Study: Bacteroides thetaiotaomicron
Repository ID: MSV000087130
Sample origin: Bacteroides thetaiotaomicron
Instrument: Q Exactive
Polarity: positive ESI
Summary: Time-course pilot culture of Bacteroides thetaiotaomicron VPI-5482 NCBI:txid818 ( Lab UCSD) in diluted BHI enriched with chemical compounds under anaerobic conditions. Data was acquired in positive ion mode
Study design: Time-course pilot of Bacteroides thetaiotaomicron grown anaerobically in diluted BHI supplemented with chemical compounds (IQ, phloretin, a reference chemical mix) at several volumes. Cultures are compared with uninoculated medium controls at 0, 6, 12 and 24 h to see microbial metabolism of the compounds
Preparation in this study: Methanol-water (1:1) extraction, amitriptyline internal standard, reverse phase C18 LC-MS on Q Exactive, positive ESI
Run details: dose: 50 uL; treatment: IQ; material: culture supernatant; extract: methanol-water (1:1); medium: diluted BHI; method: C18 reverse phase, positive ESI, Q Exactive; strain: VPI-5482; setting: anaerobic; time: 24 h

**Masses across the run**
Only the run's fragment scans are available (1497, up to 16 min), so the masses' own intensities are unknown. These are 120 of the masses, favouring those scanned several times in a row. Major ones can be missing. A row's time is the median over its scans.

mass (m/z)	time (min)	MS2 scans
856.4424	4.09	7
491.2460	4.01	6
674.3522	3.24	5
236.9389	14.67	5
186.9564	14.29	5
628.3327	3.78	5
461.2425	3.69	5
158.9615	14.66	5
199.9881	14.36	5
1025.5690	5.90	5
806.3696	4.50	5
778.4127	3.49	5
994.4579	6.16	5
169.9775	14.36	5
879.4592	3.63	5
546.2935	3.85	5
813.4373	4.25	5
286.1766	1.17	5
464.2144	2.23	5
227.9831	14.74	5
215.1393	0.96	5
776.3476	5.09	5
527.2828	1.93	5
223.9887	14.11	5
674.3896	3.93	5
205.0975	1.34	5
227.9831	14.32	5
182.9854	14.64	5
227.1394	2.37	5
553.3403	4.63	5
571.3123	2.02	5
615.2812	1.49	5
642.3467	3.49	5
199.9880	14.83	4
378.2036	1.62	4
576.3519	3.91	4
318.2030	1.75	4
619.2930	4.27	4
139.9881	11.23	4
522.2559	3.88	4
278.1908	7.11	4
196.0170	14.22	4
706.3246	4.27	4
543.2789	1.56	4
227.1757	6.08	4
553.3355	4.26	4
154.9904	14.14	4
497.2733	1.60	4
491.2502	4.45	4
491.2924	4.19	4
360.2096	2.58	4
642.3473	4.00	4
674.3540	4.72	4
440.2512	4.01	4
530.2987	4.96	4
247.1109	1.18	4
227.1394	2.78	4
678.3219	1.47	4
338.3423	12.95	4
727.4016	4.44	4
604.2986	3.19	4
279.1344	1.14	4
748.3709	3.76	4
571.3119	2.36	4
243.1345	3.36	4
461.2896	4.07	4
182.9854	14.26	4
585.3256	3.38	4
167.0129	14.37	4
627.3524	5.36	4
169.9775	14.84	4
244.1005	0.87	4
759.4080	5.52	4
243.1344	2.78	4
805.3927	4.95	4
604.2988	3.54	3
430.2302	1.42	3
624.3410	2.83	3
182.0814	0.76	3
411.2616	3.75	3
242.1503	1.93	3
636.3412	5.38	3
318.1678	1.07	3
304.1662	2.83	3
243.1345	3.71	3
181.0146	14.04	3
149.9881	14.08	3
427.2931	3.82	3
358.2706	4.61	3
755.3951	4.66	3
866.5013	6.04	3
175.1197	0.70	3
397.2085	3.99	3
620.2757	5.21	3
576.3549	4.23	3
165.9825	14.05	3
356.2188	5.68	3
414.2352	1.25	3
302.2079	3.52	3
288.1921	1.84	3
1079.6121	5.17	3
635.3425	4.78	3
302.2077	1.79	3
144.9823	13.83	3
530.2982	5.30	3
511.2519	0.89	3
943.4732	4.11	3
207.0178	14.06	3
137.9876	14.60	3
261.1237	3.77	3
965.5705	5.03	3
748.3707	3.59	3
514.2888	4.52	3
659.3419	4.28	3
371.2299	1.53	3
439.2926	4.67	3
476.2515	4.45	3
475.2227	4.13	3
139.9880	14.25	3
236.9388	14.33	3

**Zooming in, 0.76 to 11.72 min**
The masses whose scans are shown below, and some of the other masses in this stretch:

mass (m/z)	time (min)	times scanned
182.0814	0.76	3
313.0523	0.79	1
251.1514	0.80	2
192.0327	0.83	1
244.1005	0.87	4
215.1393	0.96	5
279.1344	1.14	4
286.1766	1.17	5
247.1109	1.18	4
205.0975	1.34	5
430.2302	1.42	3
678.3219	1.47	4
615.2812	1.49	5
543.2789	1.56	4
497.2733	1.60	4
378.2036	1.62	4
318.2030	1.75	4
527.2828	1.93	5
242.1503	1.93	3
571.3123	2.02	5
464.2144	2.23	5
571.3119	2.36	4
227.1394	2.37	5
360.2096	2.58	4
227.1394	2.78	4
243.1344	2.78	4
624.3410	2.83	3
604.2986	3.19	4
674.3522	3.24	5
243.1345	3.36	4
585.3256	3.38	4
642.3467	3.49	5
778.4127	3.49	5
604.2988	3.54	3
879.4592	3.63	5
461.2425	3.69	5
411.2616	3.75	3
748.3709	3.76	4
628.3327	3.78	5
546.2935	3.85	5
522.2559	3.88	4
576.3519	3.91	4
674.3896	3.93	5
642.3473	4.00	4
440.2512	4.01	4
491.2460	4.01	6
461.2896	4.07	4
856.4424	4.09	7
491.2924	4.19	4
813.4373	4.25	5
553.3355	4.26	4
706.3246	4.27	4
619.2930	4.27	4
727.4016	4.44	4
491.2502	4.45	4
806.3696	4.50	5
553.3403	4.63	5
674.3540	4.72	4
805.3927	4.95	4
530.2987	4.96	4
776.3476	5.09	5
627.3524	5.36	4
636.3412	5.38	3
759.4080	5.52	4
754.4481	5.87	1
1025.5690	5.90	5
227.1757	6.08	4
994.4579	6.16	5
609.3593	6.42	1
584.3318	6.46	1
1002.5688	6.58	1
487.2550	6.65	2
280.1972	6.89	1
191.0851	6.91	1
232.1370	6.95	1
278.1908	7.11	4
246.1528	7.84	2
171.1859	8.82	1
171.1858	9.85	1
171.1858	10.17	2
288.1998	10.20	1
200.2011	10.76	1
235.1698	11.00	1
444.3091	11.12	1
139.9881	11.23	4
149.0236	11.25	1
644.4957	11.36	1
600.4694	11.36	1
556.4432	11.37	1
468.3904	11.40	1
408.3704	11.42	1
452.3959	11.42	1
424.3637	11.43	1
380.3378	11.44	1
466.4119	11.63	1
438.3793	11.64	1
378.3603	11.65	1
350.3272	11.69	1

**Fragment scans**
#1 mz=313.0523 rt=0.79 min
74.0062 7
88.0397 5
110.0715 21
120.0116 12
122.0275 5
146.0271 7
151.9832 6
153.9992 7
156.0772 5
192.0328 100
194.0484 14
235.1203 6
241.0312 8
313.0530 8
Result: Likely formula C9H16N2O6S2 ([M+H]+, ion C9H17N2O6S2+). (p = 0.98). Class: Carboxylic acids and derivatives.
Possible structures for C9H16N2O6S2 [M+H]+ (probability):
CC(O)C(=O)NC(CSSCC(N)C(=O)O)C(=O)O (in silico): 0.22
none of these: 0.78
Peak assignments:
74.0062: C2H4NS+
88.0397: C3H6NO2+
120.0116: C3H6NO2S+ (loss of C6H11NO4S)
122.0275: C3H8NO2S+ (loss of C6H9NO4S)
146.0271: C5H8NO2S+ (loss of C4H9NO4S)
151.9832: C3H6NO2S2+ (loss of C6H11NO4)
153.9992: C3H8NO2S2+ (loss of C6H9NO4)
192.0328: C6H10NO4S+ (loss of C3H7NO2S)
194.0484: C6H12NO4S+ (loss of C3H5NO2S)
241.0312: C6H13N2O4S2+ (loss of C3H4O2)
313.0530: C9H17N2O6S2+ precursor

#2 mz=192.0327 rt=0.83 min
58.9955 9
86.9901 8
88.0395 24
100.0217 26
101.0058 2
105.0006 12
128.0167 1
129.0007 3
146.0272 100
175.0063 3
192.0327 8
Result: Ion formula C6H10NO4S+; adduct and structure open. (p = 1.00). Class: Carboxylic acids and derivatives.
Peak assignments:
58.9955: C2H3S+ (loss of C4H7NO4)
86.9901: C3H3OS+ (loss of C3H7NO3)
88.0395: C3H6NO2+ (loss of C3H4O2S)
100.0217: C4H6NS+ (loss of C2H4O4)
105.0006: C3H5O2S+ (loss of C3H5NO2)
146.0272: C5H8NO2S+ (loss of CH2O2)
192.0327: C6H10NO4S+ precursor

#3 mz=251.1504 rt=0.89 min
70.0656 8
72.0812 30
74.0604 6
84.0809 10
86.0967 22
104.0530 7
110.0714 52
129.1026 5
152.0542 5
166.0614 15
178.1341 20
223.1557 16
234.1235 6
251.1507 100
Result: Ion formula probably C12H19N4O2+. (p = 0.89). Class: Carboxylic acids and derivatives.
Peak assignments:
70.0656: C4H8N+ (loss of C8H11N3O2)
72.0812: C4H10N+ (loss of C8H9N3O2)
74.0604: C3H8NO+ (loss of C9H11N3O)
84.0809: C5H10N+ (loss of C7H9N3O2)
86.0967: C5H12N+ (loss of C7H7N3O2)
110.0714: C5H8N3+ (loss of C7H11NO2)
129.1026: C6H13N2O+ (loss of C6H6N2O)
166.0614: C7H8N3O2+ (loss of C5H11N)
178.1341: C10H16N3+ (loss of C2H3NO2)
223.1557: C11H19N4O+ (loss of CO)
234.1235: C12H16N3O2+ (loss of NH3)
251.1507: C12H19N4O2+ precursor

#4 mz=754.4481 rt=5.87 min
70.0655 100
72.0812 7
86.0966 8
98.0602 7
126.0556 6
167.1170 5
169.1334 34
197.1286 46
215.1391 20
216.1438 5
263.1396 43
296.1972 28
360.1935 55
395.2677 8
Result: Likely formula C39H59N7O8 ([M+H]+, ion C39H60N7O8+). (p = 0.97). Class: Polypeptides.
Possible structures for C39H59N7O8 [M+H]+ (probability):
CC(C)C(NC(=O)C1CCCN1)C(=O)NC(C(=O)NC(C(=O)N1CCCC1C(=O)N1CCCC1C(=O)NC(Cc1ccccc1)C(=O)O)C(C)C)C(C)C (in silico): 0.08
CC(C)C(N)C(=O)N1CCCC1C(=O)NC(C(=O)NC(C(=O)N1CCCC1C(=O)N1CCCC1C(=O)NC(Cc1ccccc1)C(=O)O)C(C)C)C(C)C (in silico): 0.04
none of these: 0.88
Peak assignments:
70.0655: C4H8N+
72.0812: C4H10N+
86.0966: C5H12N+
98.0602: C5H8NO+
126.0556: C6H8NO2+
169.1334: C9H17N2O+
197.1286: C10H17N2O2+
215.1391: C10H19N2O3+
263.1396: C14H19N2O3+
296.1972: C15H26N3O3+

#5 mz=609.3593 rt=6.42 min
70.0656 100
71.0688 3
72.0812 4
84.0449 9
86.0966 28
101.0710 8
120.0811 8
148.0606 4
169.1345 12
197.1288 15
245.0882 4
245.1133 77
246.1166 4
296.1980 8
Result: Ion formula probably C29H49N6O8+. A better scan would help confirm this. (p = 0.69).
Peak assignments:
70.0656: C4H8N+
72.0812: C4H10N+
84.0449: C4H6NO+
86.0966: C5H12N+
101.0710: C4H9N2O+
120.0811: C8H10N+
148.0606: C5H10NO4+
169.1345: C9H17N2O+
197.1288: C10H17N2O2+
245.1133: C10H17N2O5+
296.1980: C15H26N3O3+

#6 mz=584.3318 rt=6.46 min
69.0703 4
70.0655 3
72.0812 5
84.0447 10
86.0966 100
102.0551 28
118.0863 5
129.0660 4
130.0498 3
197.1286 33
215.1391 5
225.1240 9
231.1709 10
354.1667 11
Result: Likely formula C27H45N5O9 ([M+H]+, ion C27H46N5O9+). (p = 0.85).
Possible structures for C27H45N5O9 [M+H]+ (probability):
CCC(C)C(NC(=O)C1CCC(=O)N1)C(=O)NC(CCC(=O)O)C(=O)NC(C(=O)NC(C(=O)O)C(C)C)C(C)CC (in silico): 0.15
none of these: 0.85
Peak assignments:
72.0812: C4H10N+
84.0447: C4H6NO+
86.0966: C5H12N+
102.0551: C4H8NO2+
118.0863: C5H12NO2+
197.1286: C10H17N2O2+
215.1391: C10H19N2O3+
225.1240: C11H17N2O3+
231.1709: C11H23N2O3+
354.1667: C16H24N3O6+

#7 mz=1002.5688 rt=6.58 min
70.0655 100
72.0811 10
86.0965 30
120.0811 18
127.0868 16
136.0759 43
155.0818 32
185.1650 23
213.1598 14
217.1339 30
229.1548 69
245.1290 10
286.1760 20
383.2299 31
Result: Ion formula probably C52H76N9O11+. (p = 0.78).
Peak assignments:
70.0655: C4H8N+
72.0811: C4H10N+
86.0965: C5H12N+
120.0811: C8H10N+
127.0868: C6H11N2O+
136.0759: C8H10NO+
155.0818: C7H11N2O2+
185.1650: C10H21N2O+
213.1598: C11H21N2O2+
217.1339: C13H17N2O+
229.1548: C11H21N2O3+
245.1290: C14H17N2O2+
286.1760: C13H24N3O4+

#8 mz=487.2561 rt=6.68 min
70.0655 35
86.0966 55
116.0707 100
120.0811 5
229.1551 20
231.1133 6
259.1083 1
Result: Ion formula probably C25H35N4O6+. (p = 0.66).
Possible structures for C25H34N4O6 [M+H]+ (probability):
CC(C)CC(NC(=O)C(Cc1ccccc1)NC(=O)C1CCC(=O)N1)C(=O)N1CCCC1C(=O)O (in silico): 0.14
none of these: 0.86
Peak assignments:
70.0655: C4H8N+
86.0966: C5H12N+
116.0707: C5H10NO2+
120.0811: C8H10N+
229.1551: C11H21N2O3+
231.1133: C13H15N2O2+

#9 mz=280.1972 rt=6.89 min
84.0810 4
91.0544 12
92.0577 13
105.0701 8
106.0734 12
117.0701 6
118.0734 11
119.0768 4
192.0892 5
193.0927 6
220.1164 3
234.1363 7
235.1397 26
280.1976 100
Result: Precursor loses C2H7N to 235.1397.

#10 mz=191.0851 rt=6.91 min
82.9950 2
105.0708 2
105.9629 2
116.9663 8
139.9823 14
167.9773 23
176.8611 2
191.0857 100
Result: Ion formula C15H11+; adduct and structure open. May be an in-source fragment.

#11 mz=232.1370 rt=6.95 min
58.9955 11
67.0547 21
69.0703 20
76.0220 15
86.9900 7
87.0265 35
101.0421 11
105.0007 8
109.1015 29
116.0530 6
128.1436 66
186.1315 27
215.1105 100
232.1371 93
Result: [M+H]+ of C11H21NO2S, probably 2-heptyl-1,3-thiazolidine-4-carboxylic acid, CCCCCCCC1NC(C(=O)O)CS1. (p = 0.71). Class: Carboxylic acids and derivatives.
Possible structures for C11H21NO2S [M+H]+ (probability):
2-heptyl-1,3-thiazolidine-4-carboxylic acid, CCCCCCCC1NC(C(=O)O)CS1: 0.71
2-heptan-3-yl-1,3-thiazolidine-4-carboxylic acid, CCCCC(CC)C1NC(C(=O)O)CS1: 0.03
none of these: 0.26
Peak assignments:
58.9955: C2H3S+ (loss of C9H19NO2)
67.0547: C5H7+ (loss of C6H15NO2S)
69.0703: C5H9+ (loss of C6H13NO2S)
76.0220: C2H6NS+ (loss of C9H16O2)
86.9900: C3H3OS+ (loss of C8H19NO)
87.0265: C4H7S+ (loss of C7H15NO2)
101.0421: C5H9S+ (loss of C6H13NO2)
105.0007: C3H5O2S+ (loss of C8H17N)
109.1015: C8H13+ (loss of C3H9NO2S)
116.0530: C5H10NS+ (loss of C6H12O2)
128.1436: C8H18N+ (loss of C3H4O2S)
186.1315: C10H20NS+ (loss of CH2O2)
215.1105: C11H19O2S+ (loss of NH3)
232.1371: C11H22NO2S+ precursor

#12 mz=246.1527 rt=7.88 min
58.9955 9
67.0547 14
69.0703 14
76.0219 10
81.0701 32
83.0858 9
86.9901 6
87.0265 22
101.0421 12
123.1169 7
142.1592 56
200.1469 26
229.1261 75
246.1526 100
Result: [M+H]+ of C12H23NO2S, probably 2-octyl-1,3-thiazolidine-4-carboxylic acid, CCCCCCCCC1NC(C(=O)O)CS1. (p = 0.70). Class: Carboxylic acids and derivatives.
Possible structures for C12H23NO2S [M+H]+ (probability):
2-octyl-1,3-thiazolidine-4-carboxylic acid, CCCCCCCCC1NC(C(=O)O)CS1: 0.70
none of these: 0.30
Peak assignments:
58.9955: C2H3S+ (loss of C10H21NO2)
67.0547: C5H7+ (loss of C7H17NO2S)
69.0703: C5H9+ (loss of C7H15NO2S)
76.0219: C2H6NS+ (loss of C10H18O2)
81.0701: C6H9+ (loss of C6H15NO2S)
83.0858: C6H11+ (loss of C6H13NO2S)
86.9901: C3H3OS+ (loss of C9H21NO)
87.0265: C4H7S+ (loss of C8H17NO2)
101.0421: C5H9S+ (loss of C7H15NO2)
123.1169: C9H15+ (loss of C3H9NO2S)
142.1592: C9H20N+ (loss of C3H4O2S)
200.1469: C11H22NS+ (loss of CH2O2)
229.1261: C12H21O2S+ (loss of NH3)
246.1526: C12H24NO2S+ precursor

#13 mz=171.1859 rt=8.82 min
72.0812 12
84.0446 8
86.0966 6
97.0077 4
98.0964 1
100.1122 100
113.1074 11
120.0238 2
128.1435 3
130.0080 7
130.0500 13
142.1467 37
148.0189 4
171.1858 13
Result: Likely formula C10H22N2 ([M+H]+, ion C10H23N2+). (p = 0.85).
Possible structures for C10H22N2 [M+H]+ (probability):
N,N,N',N'-tetraethylethene-1,2-diamine, CCN(C=CN(CC)CC)CC: 0.17
none of these: 0.83
Peak assignments:
72.0812: C4H10N+ (loss of C6H13N)
86.0966: C5H12N+ (loss of C5H11N)
100.1122: C6H14N+ (loss of C4H9N)
113.1074: C6H13N2+ (loss of C4H10)
171.1858: C10H23N2+ precursor

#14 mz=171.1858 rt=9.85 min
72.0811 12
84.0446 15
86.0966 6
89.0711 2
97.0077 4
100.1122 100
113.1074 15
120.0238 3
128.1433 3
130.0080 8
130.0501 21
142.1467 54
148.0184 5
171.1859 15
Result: Likely formula C10H22N2 ([M+H]+, ion C10H23N2+). (p = 0.85).
Possible structures for C10H22N2 [M+H]+ (probability):
N,N,N',N'-tetraethylethene-1,2-diamine, CCN(C=CN(CC)CC)CC: 0.17
none of these: 0.83
Peak assignments:
72.0811: C4H10N+ (loss of C6H13N)
86.0966: C5H12N+ (loss of C5H11N)
100.1122: C6H14N+ (loss of C4H9N)
113.1074: C6H13N2+ (loss of C4H10)
171.1859: C10H23N2+ precursor

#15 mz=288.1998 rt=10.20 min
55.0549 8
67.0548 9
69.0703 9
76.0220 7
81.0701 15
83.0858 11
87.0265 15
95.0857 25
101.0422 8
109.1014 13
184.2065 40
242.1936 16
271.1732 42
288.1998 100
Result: Tentatively 2-undecyl-1,3-thiazolidine-4-carboxylic Acid, CCCCCCCCCCCC1NC(C(=O)O)CS1 or a related isomer (C15H29NO2S, [M+H]+). (p = 0.58). Class: Carboxylic acids and derivatives.
Peak assignments:
55.0549: C4H7+
67.0548: C5H7+
69.0703: C5H9+
76.0220: C2H6NS+
81.0701: C6H9+
83.0858: C6H11+
87.0265: C4H7S+
95.0857: C7H11+ (loss of C8H19NO2S)
101.0422: C5H9S+ (loss of C10H21NO2)
109.1014: C8H13+ (loss of C7H17NO2S)
184.2065: C12H26N+ (loss of C3H4O2S)
242.1936: C14H28NS+ (loss of CH2O2)
271.1732: C15H27O2S+ (loss of NH3)
288.1998: C15H30NO2S+ precursor

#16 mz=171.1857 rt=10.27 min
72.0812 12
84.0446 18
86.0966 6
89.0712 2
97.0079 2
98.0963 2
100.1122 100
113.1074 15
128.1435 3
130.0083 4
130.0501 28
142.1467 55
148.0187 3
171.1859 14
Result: Likely formula C10H22N2 ([M+H]+, ion C10H23N2+). (p = 0.81).
Peak assignments:
72.0812: C4H10N+ (loss of C6H13N)
86.0966: C5H12N+ (loss of C5H11N)
100.1122: C6H14N+ (loss of C4H9N)
113.1074: C6H13N2+ (loss of C4H10)
171.1859: C10H23N2+ precursor

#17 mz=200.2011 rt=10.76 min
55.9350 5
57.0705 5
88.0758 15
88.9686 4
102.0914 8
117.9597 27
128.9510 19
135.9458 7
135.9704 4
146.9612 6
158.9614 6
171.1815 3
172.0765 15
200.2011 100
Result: Ion formula C12H26NO+; adduct and structure open.

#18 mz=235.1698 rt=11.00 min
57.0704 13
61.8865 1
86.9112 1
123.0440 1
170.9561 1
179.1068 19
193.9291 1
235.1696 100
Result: [M+H]+ of C15H22O2, probably 3,5-Ditert-butyl-4-hydroxybenzaldehyde, CC(C)(C)c1cc(C=O)cc(C(C)(C)C)c1O. (p = 0.88).
Possible structures for C15H22O2 [M+H]+ (probability):
3,5-Ditert-butyl-4-hydroxybenzaldehyde, CC(C)(C)c1cc(C=O)cc(C(C)(C)C)c1O: 0.88
3,5-Di-tert-butylsalicylaldehyde, CC(C)(C)c1cc(C=O)c(O)c(C(C)(C)C)c1: 0.06
none of these: 0.06
Peak assignments:
57.0704: C4H9+ (piece *C(C)(C)C)
123.0440: C7H7O2+ (loss of C8H16)
179.1068: C11H15O2+ (piece *c1cc(C=O)cc(C(C)(C)C)c1O)
235.1696: C15H23O2+ precursor

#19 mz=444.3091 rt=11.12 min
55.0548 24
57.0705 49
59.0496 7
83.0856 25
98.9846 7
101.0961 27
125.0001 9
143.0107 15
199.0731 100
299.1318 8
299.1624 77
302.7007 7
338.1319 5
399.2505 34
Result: Likely formula C20H43O7P ([M+NH4]+, ion C20H47NO7P+). (p = 0.88). Class: Organic phosphoric acids and derivatives.
Peak assignments:
55.0548: C4H7+
57.0705: C4H9+
59.0496: C3H7O+
83.0856: C6H11+
98.9846: H4O4P+
101.0961: C6H13O+
125.0001: C2H6O4P+
143.0107: C2H8O5P+
199.0731: C6H16O5P+
299.1624: C12H28O6P+ (loss of C8H19NO)
399.2505: C18H40O7P+ (loss of C2H7N)

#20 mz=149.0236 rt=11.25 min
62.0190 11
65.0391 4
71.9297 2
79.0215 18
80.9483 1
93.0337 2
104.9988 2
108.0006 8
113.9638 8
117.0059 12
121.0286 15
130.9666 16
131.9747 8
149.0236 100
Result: Ion formula C8H5O3+; adduct and structure open. May be an in-source fragment.

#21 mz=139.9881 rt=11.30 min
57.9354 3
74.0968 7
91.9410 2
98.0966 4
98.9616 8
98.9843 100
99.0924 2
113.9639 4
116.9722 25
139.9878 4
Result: Reads as inorganic or metal-containing ion. (p = 0.80)

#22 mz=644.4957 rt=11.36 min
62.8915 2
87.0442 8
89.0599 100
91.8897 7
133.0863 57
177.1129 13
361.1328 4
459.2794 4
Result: Likely formula C32H66O11 ([M+NH4]+, ion C32H70NO11+). (p = 0.89). Class: Organooxygen compounds.
Possible structures for C32H66O11 [M+NH4]+ (probability):
CCCCCCCCCCCCOCCOCCOCCOCCOCCOCCOCCOCCOCCOCCO: 0.37
CC(C)CC(C)CC(CC(C)C)OCCOCCOCCOCCOCCOCCOCCOCCOCCOCCO: 0.06
CCCCCCCCCCC(C)OCCOCCOCCOCCOCCOCCOCCOCCOCCOCCO (in silico): 0.04
none of these: 0.53
Peak assignments:
87.0442: C4H7O2+
89.0599: C4H9O2+
133.0863: C6H13O3+
177.1129: C8H17O4+
459.2794: C20H43O11+ (loss of C12H27N)

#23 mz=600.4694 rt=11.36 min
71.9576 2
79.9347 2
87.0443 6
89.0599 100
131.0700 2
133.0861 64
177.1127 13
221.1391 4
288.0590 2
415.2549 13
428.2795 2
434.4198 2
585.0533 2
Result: [M+NH4]+ of C30H62O10; probably Polidocanol, CCCCCCCCCCCCOCCOCCOCCOCCOCCOCCOCCOCCOCCO or a near isomer. (p = 0.86). Class: Organooxygen compounds.
Peak assignments:
87.0443: C4H7O2+
89.0599: C4H9O2+
133.0861: C6H13O3+
177.1127: C8H17O4+
221.1391: C10H21O5+
415.2549: C18H39O10+ (loss of C12H27N)

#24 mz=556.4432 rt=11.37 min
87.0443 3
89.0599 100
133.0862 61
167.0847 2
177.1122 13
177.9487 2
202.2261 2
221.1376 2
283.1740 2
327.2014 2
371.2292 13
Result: [M+NH4]+ of C28H58O9; probably Octaethylene glycol monododecyl ether, CCCCCCCCCCCCOCCOCCOCCOCCOCCOCCOCCOCCO or a near isomer. (p = 0.74). Class: Organooxygen compounds.
Peak assignments:
89.0599: C4H9O2+
133.0862: C6H13O3+
177.1122: C8H17O4+
371.2292: C16H35O9+ (loss of C12H27N)

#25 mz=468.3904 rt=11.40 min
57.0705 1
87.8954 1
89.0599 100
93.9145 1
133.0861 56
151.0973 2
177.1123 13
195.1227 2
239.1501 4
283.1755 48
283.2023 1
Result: Likely formula C24H50O7 ([M+NH4]+, ion C24H54NO7+). (p = 0.84). Class: Organooxygen compounds.
Possible structures for C24H50O7 [M+NH4]+ (probability):
Hexaethylene glycol monododecyl ether, CCCCCCCCCCCCOCCOCCOCCOCCOCCOCCO: 0.38
CCCCCCCCCCC(C)OCCOCCOCCOCCOCCOCCO (in silico): 0.05
none of these: 0.57
Peak assignments:
283.1755: C12H27O7+ (loss of C12H27N)

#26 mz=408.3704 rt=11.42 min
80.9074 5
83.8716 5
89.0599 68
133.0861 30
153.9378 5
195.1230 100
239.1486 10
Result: Likely formula C22H46O5 ([M+NH4]+, ion C22H50NO5+). (p = 0.83). Class: Organooxygen compounds.
Possible structures for C22H46O5 [M+NH4]+ (probability):
2-[2-[2-(2-tetradecoxyethoxy)ethoxy]ethoxy]ethanol, CCCCCCCCCCCCCCOCCOCCOCCOCCO: 0.30
CCCCCCCCCCCCC(C)OCCOCCOCCOCCO (in silico): 0.03
none of these: 0.67
Peak assignments:
195.1230: C8H19O5+

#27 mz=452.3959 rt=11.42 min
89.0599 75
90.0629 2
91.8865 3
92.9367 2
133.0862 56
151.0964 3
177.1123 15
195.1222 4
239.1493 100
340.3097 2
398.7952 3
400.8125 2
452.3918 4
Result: [M+NH4]+ of C24H50O6; probably CCCCCCCCCCCCCCOCCOCCOCCOCCOCCO or a near isomer. (p = 0.74). Class: Organooxygen compounds.
Peak assignments:
195.1222: C8H19O5+
239.1493: C10H23O6+
452.3918: C24H54NO6+ precursor

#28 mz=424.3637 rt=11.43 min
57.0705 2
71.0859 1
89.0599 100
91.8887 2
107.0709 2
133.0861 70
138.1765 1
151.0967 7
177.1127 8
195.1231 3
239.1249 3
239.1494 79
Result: [M+NH4]+ of C22H46O6; probably Laureth-5, CCCCCCCCCCCCOCCOCCOCCOCCOCCO or a near isomer. (p = 0.78). Class: Organooxygen compounds.
Possible structures for C22H46O6 [M+NH4]+ (probability):
Laureth-5, CCCCCCCCCCCCOCCOCCOCCOCCOCCO: 0.49
CCCCCCCCCCC(C)OCCOCCOCCOCCOCCO: 0.17
CCCCCCCCCC(CC)OCCOCCOCCOCCOCCO: 0.09
CCCCCCCC(CCCC)OCCOCCOCCOCCOCCO: 0.04
none of these: 0.21
Peak assignments:
151.0967: C6H15O4+
239.1494: C10H23O6+ (loss of C12H27N)

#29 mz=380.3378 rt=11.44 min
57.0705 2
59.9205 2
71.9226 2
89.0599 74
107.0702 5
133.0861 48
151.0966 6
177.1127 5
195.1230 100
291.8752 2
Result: Tentatively 3,6,9,12-Tetraoxatetracosan-1-ol, CCCCCCCCCCCCOCCOCCOCCOCCO or a related isomer (C20H42O5, [M+NH4]+). (p = 0.69). Class: Organooxygen compounds.
Peak assignments:
107.0702: C4H11O3+
151.0966: C6H15O4+
195.1230: C8H19O5+ (loss of C12H27N)

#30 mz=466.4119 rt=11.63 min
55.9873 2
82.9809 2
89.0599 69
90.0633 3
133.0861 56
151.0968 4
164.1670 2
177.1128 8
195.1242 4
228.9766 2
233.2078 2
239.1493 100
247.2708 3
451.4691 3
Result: Likely formula C25H52O6 ([M+NH4]+, ion C25H56NO6+). (p = 0.89).
Possible structures for C25H52O6 [M+NH4]+ (probability):
CCCCCCCCCCCCCCCOCCOCCOCCOCCOCCO: 0.29
CCCCCCCCCCCCCC(C)OCCOCCOCCOCCOCCO (in silico): 0.06
none of these: 0.65
Peak assignments:
151.0968: C6H15O4+
239.1493: C10H23O6+

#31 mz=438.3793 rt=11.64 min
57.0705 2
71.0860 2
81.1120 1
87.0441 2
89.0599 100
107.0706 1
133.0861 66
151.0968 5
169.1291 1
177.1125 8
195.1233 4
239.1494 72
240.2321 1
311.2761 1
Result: Likely formula C23H48O6 ([M+NH4]+, ion C23H52NO6+). (p = 0.89). Class: Organooxygen compounds.
Possible structures for C23H48O6 [M+NH4]+ (probability):
2-[2-[2-[2-(2-tridecoxyethoxy)ethoxy]ethoxy]ethoxy]ethanol, CCCCCCCCCCCCCOCCOCCOCCOCCOCCO: 0.20
CCCCCCCCCCCC(C)OCCOCCOCCOCCOCCO (in silico): 0.11
none of these: 0.69
Peak assignments:
151.0968: C6H15O4+
239.1494: C10H23O6+ (loss of C13H29N)

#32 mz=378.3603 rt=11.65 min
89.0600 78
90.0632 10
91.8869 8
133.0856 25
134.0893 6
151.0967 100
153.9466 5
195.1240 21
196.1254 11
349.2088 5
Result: Ion formula probably C21H48NO4+. (p = 0.62).
Possible structures for C21H44O4 [M+NH4]+ (probability):
2-[2-(2-pentadecoxyethoxy)ethoxy]ethanol, CCCCCCCCCCCCCCCOCCOCCOCCO: 0.47
none of these: 0.53
Peak assignments:
151.0967: C6H15O4+

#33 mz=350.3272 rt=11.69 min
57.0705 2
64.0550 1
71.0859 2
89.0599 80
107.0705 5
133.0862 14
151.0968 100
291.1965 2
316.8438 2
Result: Tentatively 2-[2-(2-tridecoxyethoxy)ethoxy]ethanol, CCCCCCCCCCCCCOCCOCCOCCO or a related isomer (C19H40O4, [M+NH4]+). (p = 0.50). Class: Organooxygen compounds.
Peak assignments:
107.0705: C4H11O3+
151.0968: C6H15O4+ (loss of C13H29N)

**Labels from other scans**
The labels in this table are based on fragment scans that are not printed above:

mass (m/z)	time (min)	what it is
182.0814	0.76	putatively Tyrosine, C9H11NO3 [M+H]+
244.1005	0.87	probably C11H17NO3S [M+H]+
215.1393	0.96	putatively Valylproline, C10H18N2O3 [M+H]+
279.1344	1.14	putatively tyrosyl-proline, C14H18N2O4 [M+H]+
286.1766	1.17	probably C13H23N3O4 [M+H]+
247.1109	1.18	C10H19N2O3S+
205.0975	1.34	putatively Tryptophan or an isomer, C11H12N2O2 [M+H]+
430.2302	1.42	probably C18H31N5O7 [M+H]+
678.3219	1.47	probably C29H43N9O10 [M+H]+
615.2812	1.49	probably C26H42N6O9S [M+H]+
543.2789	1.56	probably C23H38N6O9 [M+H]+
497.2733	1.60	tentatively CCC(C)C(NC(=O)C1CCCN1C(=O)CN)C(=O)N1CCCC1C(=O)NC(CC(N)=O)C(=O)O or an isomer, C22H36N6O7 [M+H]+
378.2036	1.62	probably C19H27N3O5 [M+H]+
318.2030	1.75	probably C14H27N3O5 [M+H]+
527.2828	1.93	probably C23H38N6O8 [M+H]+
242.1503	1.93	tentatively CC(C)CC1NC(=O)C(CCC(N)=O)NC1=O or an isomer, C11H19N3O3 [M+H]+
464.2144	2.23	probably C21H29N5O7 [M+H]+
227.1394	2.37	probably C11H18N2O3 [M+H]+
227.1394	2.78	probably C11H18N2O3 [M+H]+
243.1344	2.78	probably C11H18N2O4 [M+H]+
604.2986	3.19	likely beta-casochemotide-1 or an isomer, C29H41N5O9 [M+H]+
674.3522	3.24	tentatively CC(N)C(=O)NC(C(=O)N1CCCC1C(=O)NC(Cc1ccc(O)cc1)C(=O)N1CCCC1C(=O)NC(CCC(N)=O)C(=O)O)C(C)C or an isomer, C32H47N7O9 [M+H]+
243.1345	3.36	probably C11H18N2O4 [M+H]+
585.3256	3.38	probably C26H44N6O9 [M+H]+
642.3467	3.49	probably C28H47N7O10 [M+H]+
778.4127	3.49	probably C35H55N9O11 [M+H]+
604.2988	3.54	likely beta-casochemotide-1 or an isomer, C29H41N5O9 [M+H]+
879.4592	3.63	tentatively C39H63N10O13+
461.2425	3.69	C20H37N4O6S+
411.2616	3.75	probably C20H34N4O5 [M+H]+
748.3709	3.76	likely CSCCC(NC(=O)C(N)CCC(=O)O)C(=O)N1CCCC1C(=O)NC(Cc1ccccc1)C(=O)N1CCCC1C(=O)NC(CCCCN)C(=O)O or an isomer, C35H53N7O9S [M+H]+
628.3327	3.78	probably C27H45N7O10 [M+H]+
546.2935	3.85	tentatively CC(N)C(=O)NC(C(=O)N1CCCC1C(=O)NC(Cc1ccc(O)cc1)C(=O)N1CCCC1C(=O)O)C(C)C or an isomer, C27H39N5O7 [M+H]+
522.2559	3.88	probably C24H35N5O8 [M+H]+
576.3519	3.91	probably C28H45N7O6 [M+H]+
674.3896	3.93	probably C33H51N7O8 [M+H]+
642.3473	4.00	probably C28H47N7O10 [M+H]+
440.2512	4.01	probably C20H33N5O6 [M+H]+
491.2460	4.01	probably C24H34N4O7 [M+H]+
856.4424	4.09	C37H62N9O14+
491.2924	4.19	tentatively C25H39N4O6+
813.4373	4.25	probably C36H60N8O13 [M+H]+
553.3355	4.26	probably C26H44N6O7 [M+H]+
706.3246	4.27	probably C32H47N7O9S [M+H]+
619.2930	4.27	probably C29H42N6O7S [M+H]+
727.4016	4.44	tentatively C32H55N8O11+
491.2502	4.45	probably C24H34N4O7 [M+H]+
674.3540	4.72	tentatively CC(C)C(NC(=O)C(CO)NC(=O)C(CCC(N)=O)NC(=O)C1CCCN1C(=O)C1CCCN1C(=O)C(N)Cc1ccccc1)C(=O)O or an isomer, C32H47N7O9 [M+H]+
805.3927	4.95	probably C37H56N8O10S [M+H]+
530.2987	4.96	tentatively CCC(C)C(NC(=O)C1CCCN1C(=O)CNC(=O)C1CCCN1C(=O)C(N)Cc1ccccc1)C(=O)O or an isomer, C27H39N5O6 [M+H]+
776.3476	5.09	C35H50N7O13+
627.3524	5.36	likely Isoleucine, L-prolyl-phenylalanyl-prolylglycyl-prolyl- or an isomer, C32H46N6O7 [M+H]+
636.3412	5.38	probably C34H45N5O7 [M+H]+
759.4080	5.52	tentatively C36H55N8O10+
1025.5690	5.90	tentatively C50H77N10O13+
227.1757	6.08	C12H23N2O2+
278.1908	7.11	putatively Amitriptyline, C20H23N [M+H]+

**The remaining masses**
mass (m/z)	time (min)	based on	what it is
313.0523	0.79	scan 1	probably C9H16N2O6S2 [M+H]+
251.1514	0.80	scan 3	tentatively C12H19N4O2+
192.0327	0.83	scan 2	C6H10NO4S+
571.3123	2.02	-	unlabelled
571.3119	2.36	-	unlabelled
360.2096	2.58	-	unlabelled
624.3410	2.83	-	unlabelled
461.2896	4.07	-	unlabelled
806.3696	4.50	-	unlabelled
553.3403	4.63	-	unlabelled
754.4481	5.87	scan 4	probably C39H59N7O8 [M+H]+
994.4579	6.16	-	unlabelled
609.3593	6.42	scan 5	tentatively C29H49N6O8+
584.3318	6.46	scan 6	probably C27H45N5O9 [M+H]+
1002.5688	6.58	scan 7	tentatively C52H76N9O11+
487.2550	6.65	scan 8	tentatively C25H35N4O6+
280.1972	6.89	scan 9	unlabelled
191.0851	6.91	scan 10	probably C15H11+
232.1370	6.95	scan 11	likely 2-heptyl-1,3-thiazolidine-4-carboxylic acid, C11H21NO2S [M+H]+
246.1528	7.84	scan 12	likely 2-octyl-1,3-thiazolidine-4-carboxylic acid, C12H23NO2S [M+H]+
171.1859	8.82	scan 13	probably C10H22N2 [M+H]+
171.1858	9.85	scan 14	probably C10H22N2 [M+H]+
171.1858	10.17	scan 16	probably C10H22N2 [M+H]+
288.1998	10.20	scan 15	tentatively 2-undecyl-1,3-thiazolidine-4-carboxylic Acid or an isomer, C15H29NO2S [M+H]+
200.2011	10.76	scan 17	probably C12H26NO+
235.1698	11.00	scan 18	likely 3,5-Ditert-butyl-4-hydroxybenzaldehyde, C15H22O2 [M+H]+, usually a lab contaminant
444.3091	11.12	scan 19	probably C20H43O7P [M+NH4]+
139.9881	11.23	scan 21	probably an inorganic or metal-containing ion
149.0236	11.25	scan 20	probably C8H5O3+
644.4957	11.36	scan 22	probably C32H66O11 [M+NH4]+, in a PEG-type series, so probably a contaminant
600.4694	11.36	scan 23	likely Polidocanol or an isomer, C30H62O10 [M+NH4]+, usually a lab contaminant
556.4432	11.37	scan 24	likely Octaethylene glycol monododecyl ether or an isomer, C28H58O9 [M+NH4]+, usually a lab contaminant
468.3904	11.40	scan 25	probably C24H50O7 [M+NH4]+, in a PEG-type series, so probably a contaminant
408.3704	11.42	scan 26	probably C22H46O5 [M+NH4]+
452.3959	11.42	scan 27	likely CCCCCCCCCCCCCCOCCOCCOCCOCCOCCO or an isomer, C24H50O6 [M+NH4]+, usually a lab contaminant
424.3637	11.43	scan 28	likely Laureth-5 or an isomer, C22H46O6 [M+NH4]+, usually a lab contaminant
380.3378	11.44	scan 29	tentatively 3,6,9,12-Tetraoxatetracosan-1-ol or an isomer, C20H42O5 [M+NH4]+, usually a lab contaminant
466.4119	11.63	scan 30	probably C25H52O6 [M+NH4]+
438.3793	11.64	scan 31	probably C23H48O6 [M+NH4]+, in a PEG-type series, so probably a contaminant
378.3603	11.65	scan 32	tentatively C21H48NO4+
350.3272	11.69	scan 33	tentatively 2-[2-(2-tridecoxyethoxy)ethoxy]ethanol or an isomer, C19H40O4 [M+NH4]+, usually a lab contaminant